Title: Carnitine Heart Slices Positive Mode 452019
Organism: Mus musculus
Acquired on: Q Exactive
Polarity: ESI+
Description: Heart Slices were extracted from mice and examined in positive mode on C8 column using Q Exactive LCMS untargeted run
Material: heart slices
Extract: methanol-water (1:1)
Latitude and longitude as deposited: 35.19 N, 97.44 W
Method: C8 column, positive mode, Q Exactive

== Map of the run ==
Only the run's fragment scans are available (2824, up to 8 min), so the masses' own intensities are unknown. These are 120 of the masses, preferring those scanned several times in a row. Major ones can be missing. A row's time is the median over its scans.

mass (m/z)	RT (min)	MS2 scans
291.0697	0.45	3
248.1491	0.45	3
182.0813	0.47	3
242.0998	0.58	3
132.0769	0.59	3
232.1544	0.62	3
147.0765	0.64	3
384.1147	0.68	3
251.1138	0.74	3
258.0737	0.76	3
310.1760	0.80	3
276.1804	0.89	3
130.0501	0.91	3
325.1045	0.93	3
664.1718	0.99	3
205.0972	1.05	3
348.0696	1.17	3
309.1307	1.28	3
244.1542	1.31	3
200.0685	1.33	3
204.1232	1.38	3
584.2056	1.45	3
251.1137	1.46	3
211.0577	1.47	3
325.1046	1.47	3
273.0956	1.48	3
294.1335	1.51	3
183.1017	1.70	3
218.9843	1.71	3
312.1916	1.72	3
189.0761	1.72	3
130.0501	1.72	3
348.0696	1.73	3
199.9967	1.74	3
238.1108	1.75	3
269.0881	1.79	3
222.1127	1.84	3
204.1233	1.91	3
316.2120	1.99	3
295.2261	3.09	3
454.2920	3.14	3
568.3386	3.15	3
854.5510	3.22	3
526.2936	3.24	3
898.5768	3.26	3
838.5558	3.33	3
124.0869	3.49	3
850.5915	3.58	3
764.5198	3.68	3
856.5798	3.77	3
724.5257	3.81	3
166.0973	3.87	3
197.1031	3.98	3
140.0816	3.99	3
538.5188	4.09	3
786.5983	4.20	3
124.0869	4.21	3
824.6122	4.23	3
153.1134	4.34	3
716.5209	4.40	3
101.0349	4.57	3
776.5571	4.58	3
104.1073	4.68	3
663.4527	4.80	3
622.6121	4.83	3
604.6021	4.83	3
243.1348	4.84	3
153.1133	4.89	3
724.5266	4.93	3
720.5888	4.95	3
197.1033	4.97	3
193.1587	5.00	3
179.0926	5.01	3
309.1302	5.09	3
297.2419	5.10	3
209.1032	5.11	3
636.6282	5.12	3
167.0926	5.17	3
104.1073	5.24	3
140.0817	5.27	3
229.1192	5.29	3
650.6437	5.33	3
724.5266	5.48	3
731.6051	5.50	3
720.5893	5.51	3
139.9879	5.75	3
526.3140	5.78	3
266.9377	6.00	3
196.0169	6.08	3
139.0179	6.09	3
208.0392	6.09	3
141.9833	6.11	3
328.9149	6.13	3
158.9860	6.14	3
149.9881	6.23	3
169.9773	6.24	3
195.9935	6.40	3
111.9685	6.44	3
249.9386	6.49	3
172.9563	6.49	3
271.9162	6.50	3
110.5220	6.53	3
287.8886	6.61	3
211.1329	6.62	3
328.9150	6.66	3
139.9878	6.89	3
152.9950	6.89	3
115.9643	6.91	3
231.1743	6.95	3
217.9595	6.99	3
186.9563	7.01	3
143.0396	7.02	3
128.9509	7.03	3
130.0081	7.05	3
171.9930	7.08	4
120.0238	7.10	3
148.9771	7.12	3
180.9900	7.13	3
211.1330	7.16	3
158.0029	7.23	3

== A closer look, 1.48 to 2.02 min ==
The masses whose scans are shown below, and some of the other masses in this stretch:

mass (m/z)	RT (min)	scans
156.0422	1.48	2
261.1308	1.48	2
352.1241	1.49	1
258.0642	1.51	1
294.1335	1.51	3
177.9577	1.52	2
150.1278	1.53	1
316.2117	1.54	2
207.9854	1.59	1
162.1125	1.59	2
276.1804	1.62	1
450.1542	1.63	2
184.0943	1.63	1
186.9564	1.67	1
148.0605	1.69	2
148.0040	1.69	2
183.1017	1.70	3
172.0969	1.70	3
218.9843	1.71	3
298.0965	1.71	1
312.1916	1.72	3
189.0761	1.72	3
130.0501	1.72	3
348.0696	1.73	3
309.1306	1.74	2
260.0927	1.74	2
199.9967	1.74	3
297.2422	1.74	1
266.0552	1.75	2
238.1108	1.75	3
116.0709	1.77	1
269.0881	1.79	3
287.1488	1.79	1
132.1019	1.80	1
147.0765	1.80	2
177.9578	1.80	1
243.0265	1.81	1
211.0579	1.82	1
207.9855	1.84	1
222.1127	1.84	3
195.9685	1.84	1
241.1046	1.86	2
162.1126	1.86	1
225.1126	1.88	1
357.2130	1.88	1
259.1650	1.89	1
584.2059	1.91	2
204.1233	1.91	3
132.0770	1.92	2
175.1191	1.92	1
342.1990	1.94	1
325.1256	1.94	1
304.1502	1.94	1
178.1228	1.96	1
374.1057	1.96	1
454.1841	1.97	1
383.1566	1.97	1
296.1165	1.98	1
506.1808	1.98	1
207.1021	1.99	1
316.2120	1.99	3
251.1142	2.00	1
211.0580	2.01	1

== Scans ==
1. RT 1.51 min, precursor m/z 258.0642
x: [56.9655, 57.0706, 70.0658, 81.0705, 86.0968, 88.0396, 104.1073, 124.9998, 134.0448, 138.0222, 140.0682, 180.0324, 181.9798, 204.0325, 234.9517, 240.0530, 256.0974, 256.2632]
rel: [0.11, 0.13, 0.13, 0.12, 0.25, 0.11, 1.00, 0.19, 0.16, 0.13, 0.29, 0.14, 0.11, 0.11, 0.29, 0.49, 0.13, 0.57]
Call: Mass differences fit 3 H2O to 204.0325. Small ions: 104.1073 C5H14NO+, 86.0968 C5H12N+, 81.0705 C6H9+, 70.0658 C4H8N+, 57.0706 C4H9+. Often a marker: 104.1073 (choline); isomers are possible.

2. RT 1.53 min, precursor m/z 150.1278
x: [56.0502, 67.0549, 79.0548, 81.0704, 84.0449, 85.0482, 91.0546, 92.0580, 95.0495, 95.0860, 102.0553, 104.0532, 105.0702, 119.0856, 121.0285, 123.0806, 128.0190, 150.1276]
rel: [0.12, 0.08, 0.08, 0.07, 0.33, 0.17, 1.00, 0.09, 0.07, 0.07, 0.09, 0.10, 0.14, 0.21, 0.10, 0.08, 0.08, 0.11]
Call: Composition C10H16N+; not identified further. Class: Benzene and substituted derivatives.

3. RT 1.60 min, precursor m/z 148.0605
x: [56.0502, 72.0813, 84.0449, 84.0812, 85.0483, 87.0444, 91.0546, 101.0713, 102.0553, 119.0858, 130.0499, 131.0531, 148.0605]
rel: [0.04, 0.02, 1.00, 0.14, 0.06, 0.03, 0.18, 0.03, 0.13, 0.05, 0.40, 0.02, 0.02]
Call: [M+H]+, C5H9NO4, NC(CCC(=O)O)C(=O)O, glutamic acid [level 2]

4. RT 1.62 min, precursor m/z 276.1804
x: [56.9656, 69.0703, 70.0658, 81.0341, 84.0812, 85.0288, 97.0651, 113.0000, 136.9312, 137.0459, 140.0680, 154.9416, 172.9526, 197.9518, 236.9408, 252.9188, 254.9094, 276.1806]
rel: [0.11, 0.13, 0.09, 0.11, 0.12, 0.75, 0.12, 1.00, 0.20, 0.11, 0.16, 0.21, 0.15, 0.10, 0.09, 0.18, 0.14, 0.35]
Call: Lipid: CAR 6:0;O (C13H25NO5, [M+H]+). Only the carbons, unsaturation and extra oxygens of the chain are known.

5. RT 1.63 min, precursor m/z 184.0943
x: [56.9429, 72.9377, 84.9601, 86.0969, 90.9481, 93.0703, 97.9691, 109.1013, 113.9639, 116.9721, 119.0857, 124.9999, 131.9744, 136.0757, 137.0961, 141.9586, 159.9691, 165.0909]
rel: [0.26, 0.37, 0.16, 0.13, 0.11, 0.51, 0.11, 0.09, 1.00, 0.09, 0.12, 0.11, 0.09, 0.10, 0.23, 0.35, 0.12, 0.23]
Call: Tentative composition C7H15NNaO3+. Another ion of the same compound would help confirm this. Much of the strong signal is not assigned to this ion.

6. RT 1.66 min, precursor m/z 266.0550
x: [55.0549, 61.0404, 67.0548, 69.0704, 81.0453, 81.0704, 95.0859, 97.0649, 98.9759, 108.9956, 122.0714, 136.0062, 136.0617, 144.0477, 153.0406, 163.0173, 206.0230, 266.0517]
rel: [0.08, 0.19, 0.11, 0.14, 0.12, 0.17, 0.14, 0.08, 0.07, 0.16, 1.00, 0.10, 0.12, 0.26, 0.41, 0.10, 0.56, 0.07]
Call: Small ions: 122.0714 C6H8N3+, 81.0453 C4H5N2+, 55.0549 C4H7+. Candidate ion formulas, none certain: C6H12N5O5S+, score 0.25.

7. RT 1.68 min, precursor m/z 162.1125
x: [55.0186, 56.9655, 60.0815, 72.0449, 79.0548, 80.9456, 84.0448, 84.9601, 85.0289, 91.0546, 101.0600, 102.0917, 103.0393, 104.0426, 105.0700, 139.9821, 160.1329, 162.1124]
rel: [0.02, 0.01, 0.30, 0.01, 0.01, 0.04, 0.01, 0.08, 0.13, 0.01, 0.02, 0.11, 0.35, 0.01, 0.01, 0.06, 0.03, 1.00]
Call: Composition C7H16NO3+; not identified further.

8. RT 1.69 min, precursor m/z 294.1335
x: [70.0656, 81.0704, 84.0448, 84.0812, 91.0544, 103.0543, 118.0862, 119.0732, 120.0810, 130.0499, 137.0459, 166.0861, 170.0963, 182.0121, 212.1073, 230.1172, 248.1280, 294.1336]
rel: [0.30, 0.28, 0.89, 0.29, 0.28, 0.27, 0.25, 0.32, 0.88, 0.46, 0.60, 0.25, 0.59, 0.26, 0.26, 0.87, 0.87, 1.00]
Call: Tentative composition C15H20NO5+.
Candidates for C15H19NO5 [M+H]+, with the chance of each:
6-[(1-carboxy-2-phenylethyl)amino]-6-oxohexanoic acid, O=C(O)CCCCC(=O)NC(Cc1ccccc1)C(=O)O (in silico): 0.13
other: 0.87

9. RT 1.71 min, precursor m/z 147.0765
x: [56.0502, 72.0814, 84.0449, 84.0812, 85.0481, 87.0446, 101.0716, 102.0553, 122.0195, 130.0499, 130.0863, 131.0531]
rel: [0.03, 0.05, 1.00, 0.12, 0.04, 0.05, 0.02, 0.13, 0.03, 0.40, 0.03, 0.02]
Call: Peaks explained: 130.0499 C5H8NO3+, 102.0553 C4H8NO2+, 84.0449 C4H6NO+. Level 2: Glutamine | C5H10N2O3 | [M+H]+ | OC(=N)CCC(N)C(=O)O Isomers are not excluded.

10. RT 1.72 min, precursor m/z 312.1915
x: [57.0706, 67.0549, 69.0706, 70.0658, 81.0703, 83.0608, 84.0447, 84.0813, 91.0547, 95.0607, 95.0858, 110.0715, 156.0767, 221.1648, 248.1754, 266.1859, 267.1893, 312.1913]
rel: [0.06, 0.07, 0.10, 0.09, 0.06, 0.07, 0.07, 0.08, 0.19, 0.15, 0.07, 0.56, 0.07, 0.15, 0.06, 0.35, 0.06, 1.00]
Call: C15H26N3O4+; most likely C15H25N3O4 as [M+H]+. No structure assigned.
Candidates for C15H25N3O4 [M+H]+, with the chance of each:
O=C(CCCCCCCCO)NC(Cc1cnc[nH]1)C(=O)O (in silico): 0.07
CCCCCCCC(O)C(=O)NC(Cc1cnc[nH]1)C(=O)O (in silico): 0.06
other: 0.87

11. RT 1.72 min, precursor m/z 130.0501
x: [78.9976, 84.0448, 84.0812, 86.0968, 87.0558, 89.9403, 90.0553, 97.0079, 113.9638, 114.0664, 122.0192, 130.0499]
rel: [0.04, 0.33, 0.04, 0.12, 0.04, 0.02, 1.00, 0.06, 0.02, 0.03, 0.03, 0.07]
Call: Elutes with scan 3, and together they fit one molecule, C5H9NO4, as [M+H]+ there and [M+H-H2O]+ here. The ion is then C5H8NO3+.
Candidates for C5H7NO3 [M+H]+, with the chance of each:
Pyroglutamic acid, O=C1CCC(C(=O)O)N1: 0.13
other: 0.87

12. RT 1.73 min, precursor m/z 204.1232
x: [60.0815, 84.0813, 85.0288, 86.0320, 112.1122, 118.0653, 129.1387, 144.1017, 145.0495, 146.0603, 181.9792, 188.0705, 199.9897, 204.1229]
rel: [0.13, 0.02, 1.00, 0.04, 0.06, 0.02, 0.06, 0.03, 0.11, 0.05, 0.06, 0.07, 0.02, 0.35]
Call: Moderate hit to Acetylcarnitine, CC(=O)OC(CC(=O)O)C[N+](C)(C)C; C9H18NO4 as [M]+. The formula is firmer than the structure.

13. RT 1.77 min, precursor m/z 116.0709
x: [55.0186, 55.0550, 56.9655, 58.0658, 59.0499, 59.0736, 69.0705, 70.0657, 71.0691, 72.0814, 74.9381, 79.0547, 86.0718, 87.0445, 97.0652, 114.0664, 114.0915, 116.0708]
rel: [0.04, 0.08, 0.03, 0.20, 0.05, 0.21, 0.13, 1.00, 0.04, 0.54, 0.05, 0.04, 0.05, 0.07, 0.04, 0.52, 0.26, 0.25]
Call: Fragment formulas: 72.0814 C4H10N+, 70.0657 C4H8N+, 58.0658 C3H8N+, 55.0550 C4H7+. Composition C5H10NO2+; not identified further. May be an in-source fragment.

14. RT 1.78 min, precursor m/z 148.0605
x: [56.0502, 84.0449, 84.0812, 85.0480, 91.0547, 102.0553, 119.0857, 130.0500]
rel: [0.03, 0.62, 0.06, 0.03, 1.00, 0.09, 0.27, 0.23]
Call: Mass differences fit H2O to 130.0500, CH2O2 + H2O to 84.0449. Composition C5H10NO4+; not identified further. Much of the strong signal is not assigned to this ion.

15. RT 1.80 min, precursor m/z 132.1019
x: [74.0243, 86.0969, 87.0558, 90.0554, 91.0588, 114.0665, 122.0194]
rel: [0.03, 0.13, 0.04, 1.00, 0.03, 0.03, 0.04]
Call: Fragment formulas: 90.0554 C3H8NO2+, 86.0969 C5H12N+. C6H14NO2+; most likely C6H13NO2 as [M+H]+. No structure assigned. Class: Carboxylic acids and derivatives.
Candidates for C6H13NO2 [M+H]+, with the chance of each:
2-(propan-2-ylamino)propanoic acid, CC(C)NC(C)C(=O)O: 0.06
Leucine, CC(C)CC(N)C(=O)O: 0.05
other: 0.89

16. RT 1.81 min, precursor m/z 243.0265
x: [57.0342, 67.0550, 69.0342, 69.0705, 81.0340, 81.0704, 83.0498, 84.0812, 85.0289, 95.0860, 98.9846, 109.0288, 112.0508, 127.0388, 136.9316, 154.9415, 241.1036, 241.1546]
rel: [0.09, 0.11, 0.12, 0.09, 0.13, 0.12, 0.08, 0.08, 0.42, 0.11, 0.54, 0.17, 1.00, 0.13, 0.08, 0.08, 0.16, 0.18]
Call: Composition C6H12O8P+; not identified further. Another ion of the same compound would help confirm this.

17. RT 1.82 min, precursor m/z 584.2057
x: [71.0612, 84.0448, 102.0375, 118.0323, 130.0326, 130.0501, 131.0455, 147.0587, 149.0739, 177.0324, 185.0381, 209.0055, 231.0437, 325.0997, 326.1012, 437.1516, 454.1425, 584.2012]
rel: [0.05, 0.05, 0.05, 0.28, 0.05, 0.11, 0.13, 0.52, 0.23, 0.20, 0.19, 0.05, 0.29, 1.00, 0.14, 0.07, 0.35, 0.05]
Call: C21H38N5O10S2+; most likely C21H37N5O10S2 as [M+H]+. No structure assigned.
Candidates for C21H37N5O10S2 [M+H]+, with the chance of each:
CC(C)(CO)C(O)C(=O)NCCC(=O)NCCSSCC(NC(=O)CCC(N)C(=O)O)C(=O)NCC(=O)O (in silico): 0.23
other: 0.77

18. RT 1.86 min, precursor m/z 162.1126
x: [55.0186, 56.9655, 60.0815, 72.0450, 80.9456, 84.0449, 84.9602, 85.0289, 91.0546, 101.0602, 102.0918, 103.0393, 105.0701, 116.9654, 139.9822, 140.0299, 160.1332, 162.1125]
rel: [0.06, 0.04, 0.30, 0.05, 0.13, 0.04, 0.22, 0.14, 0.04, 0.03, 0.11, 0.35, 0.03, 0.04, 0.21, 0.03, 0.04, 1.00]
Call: Peaks explained: 103.0393 C4H7O3+, 102.0918 C5H12NO+, 85.0289 C4H5O2+, 60.0815 C3H10N+. Composition C7H16NO3+; not identified further.

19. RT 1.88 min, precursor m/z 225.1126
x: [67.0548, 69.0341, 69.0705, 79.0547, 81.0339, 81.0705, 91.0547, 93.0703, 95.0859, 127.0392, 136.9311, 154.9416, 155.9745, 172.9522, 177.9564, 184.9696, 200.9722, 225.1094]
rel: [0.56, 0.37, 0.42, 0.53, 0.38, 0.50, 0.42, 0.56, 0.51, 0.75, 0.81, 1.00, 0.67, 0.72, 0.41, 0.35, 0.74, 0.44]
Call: Mass differences fit C5H8O4 to 93.0703, C6H10O4 to 79.0547. Tentative composition C12H17O4+. The call may need more than this one scan.

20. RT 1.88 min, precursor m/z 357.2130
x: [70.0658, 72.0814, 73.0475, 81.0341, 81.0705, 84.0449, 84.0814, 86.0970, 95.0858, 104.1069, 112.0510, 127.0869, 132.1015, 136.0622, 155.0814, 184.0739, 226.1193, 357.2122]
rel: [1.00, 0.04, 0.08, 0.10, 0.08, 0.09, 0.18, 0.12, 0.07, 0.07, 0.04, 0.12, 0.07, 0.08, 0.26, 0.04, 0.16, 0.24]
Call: Tentative composition C16H29N4O5+.
Candidates for C16H28N4O5 [M+H]+, with the chance of each:
CCC(C)C(NC(=O)C(C)NC(=O)CNC(=O)C1CCCN1)C(=O)O (in silico): 0.11
other: 0.89

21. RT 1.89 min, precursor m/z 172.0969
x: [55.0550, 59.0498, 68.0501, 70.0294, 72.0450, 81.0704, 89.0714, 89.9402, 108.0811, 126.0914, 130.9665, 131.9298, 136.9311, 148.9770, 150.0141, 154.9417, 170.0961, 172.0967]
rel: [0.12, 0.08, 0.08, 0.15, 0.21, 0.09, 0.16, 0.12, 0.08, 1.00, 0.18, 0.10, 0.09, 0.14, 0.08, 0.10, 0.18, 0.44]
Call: Peaks explained: 126.0914 C7H12NO+, 72.0450 C3H6NO+, 70.0294 C3H4NO+, 55.0550 C4H7+. Composition C8H14NO3+; not identified further.

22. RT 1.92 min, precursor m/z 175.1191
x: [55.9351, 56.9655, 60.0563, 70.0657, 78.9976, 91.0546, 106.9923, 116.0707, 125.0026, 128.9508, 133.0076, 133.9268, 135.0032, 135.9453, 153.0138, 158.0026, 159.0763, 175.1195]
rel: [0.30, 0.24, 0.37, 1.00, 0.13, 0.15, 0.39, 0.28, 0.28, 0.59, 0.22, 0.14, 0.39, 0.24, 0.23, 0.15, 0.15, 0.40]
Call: Composition C6H15N4O2+; not identified further. A better scan would help confirm this. Much of the strong signal is not assigned to this ion.

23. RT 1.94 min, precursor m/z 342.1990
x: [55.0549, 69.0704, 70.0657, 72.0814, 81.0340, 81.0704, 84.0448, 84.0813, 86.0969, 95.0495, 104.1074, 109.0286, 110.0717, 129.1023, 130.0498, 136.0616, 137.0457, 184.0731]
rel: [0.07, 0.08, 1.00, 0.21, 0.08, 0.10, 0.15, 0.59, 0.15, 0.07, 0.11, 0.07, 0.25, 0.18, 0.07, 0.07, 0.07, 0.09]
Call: Small ions: 110.0717 C5H8N3+, 86.0969 C5H12N+, 84.0813 C5H10N+, 72.0814 C4H10N+, 70.0657 C4H8N+. Often a marker: 110.0717 (histidine immonium), 84.0813 (lysine or pipecolate immonium), 70.0657 (proline immonium); isomers are possible.

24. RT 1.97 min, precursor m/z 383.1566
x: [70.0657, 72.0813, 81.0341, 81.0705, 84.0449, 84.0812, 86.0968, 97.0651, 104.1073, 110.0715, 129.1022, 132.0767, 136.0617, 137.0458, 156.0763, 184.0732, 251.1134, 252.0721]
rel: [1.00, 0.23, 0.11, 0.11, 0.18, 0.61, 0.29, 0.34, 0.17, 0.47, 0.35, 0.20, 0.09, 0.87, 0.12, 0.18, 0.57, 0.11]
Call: Small ions: 110.0715 C5H8N3+, 97.0651 C6H9O+, 86.0968 C5H12N+, 84.0812 C5H10N+, 70.0657 C4H8N+. Often a marker: 110.0715 (histidine immonium), 84.0812 (lysine or pipecolate immonium), 70.0657 (proline immonium); isomers are possible.

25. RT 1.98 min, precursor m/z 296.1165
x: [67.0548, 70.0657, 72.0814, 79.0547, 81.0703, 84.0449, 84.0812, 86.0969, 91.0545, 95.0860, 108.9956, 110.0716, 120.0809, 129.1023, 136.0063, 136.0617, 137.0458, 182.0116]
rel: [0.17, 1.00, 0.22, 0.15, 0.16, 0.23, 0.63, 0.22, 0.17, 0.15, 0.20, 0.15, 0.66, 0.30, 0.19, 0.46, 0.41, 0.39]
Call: Small ions: 120.0809 C8H10N+, 84.0812 C5H10N+, 84.0449 C4H6NO+, 72.0814 C4H10N+, 70.0657 C4H8N+. Often a marker: 120.0809 (phenylalanine immonium), 84.0812 (lysine or pipecolate immonium), 84.0449 (glutamate or glutamine fragment); isomers are possible.

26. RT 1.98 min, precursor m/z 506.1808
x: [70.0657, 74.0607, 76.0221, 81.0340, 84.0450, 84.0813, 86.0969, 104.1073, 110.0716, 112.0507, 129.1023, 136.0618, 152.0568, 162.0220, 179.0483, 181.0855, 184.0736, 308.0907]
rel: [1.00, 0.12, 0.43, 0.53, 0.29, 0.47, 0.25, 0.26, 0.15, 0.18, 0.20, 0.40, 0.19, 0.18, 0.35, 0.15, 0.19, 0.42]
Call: Small ions: 104.1073 C5H14NO+, 84.0813 C5H10N+, 84.0450 C4H6NO+, 81.0340 C5H5O+, 70.0657 C4H8N+. Often a marker: 104.1073 (choline), 84.0813 (lysine or pipecolate immonium), 84.0450 (glutamate or glutamine fragment); isomers are possible.

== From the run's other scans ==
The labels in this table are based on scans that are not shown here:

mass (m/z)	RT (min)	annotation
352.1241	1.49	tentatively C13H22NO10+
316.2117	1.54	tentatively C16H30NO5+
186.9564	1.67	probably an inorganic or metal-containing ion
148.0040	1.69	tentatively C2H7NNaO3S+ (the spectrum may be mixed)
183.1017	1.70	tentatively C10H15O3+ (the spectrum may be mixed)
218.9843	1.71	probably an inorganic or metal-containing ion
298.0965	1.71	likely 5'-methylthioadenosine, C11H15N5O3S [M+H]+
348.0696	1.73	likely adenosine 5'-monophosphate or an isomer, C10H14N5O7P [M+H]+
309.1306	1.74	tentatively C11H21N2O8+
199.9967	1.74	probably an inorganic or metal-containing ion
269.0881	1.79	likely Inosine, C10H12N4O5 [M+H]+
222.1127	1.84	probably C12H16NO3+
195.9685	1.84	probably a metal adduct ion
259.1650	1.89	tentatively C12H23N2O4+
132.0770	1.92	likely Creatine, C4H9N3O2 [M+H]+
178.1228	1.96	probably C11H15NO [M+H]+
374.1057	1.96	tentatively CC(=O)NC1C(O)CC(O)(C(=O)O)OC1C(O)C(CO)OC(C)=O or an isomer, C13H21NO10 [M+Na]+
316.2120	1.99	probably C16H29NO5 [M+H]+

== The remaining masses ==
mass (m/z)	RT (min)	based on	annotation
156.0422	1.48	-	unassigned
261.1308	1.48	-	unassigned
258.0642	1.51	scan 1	unassigned
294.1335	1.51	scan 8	tentatively C15H20NO5+
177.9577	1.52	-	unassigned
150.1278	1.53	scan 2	C10H16N+
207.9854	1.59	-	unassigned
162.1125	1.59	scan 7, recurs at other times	C7H16NO3+ (perhaps background, or a peak's tail)
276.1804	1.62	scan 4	CAR 6:0;O, C13H25NO5 [M+H]+
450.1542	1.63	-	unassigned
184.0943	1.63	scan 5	tentatively C7H15NNaO3+ (the spectrum may be mixed)
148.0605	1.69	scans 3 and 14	putatively glutamic acid, C5H9NO4 [M+H]+
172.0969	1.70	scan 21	C8H14NO3+
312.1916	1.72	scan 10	probably C15H25N3O4 [M+H]+
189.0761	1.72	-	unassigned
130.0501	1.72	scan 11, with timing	probably [M+H-NH3]+ of the molecule that gives 147.0765 (putatively Glutamine)
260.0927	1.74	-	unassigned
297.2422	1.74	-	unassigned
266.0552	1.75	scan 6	unassigned
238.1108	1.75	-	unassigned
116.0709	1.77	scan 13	C5H10NO2+
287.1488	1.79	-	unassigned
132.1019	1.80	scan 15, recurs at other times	probably C6H13NO2 [M+H]+ (perhaps background, or a peak's tail)
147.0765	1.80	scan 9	putatively Glutamine, C5H10N2O3 [M+H]+
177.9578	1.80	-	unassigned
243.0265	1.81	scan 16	probably C6H12O8P+
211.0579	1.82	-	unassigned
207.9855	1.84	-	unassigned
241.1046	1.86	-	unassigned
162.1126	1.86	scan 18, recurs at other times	C7H16NO3+ (perhaps background, or a peak's tail)
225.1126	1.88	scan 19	tentatively C12H17O4+
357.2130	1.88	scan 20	tentatively C16H29N4O5+
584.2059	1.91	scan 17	probably C21H37N5O10S2 [M+H]+
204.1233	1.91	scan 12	tentatively Acetylcarnitine or an isomer, C9H18NO4 [M]+
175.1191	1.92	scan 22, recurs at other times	probably C6H15N4O2+ (the spectrum may be mixed) (perhaps background, or a peak's tail)
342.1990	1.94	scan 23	unassigned
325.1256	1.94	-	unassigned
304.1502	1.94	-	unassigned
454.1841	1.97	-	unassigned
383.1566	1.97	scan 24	unassigned
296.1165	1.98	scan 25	unassigned
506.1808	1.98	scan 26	unassigned
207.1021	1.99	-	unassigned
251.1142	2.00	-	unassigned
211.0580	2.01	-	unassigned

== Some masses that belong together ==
- At 1.80 min, 2 masses probably come from one molecule, putatively Glutamine (C5H10N2O3): 147.0765 [M+H]+ and 130.0501 [M+H-NH3]+.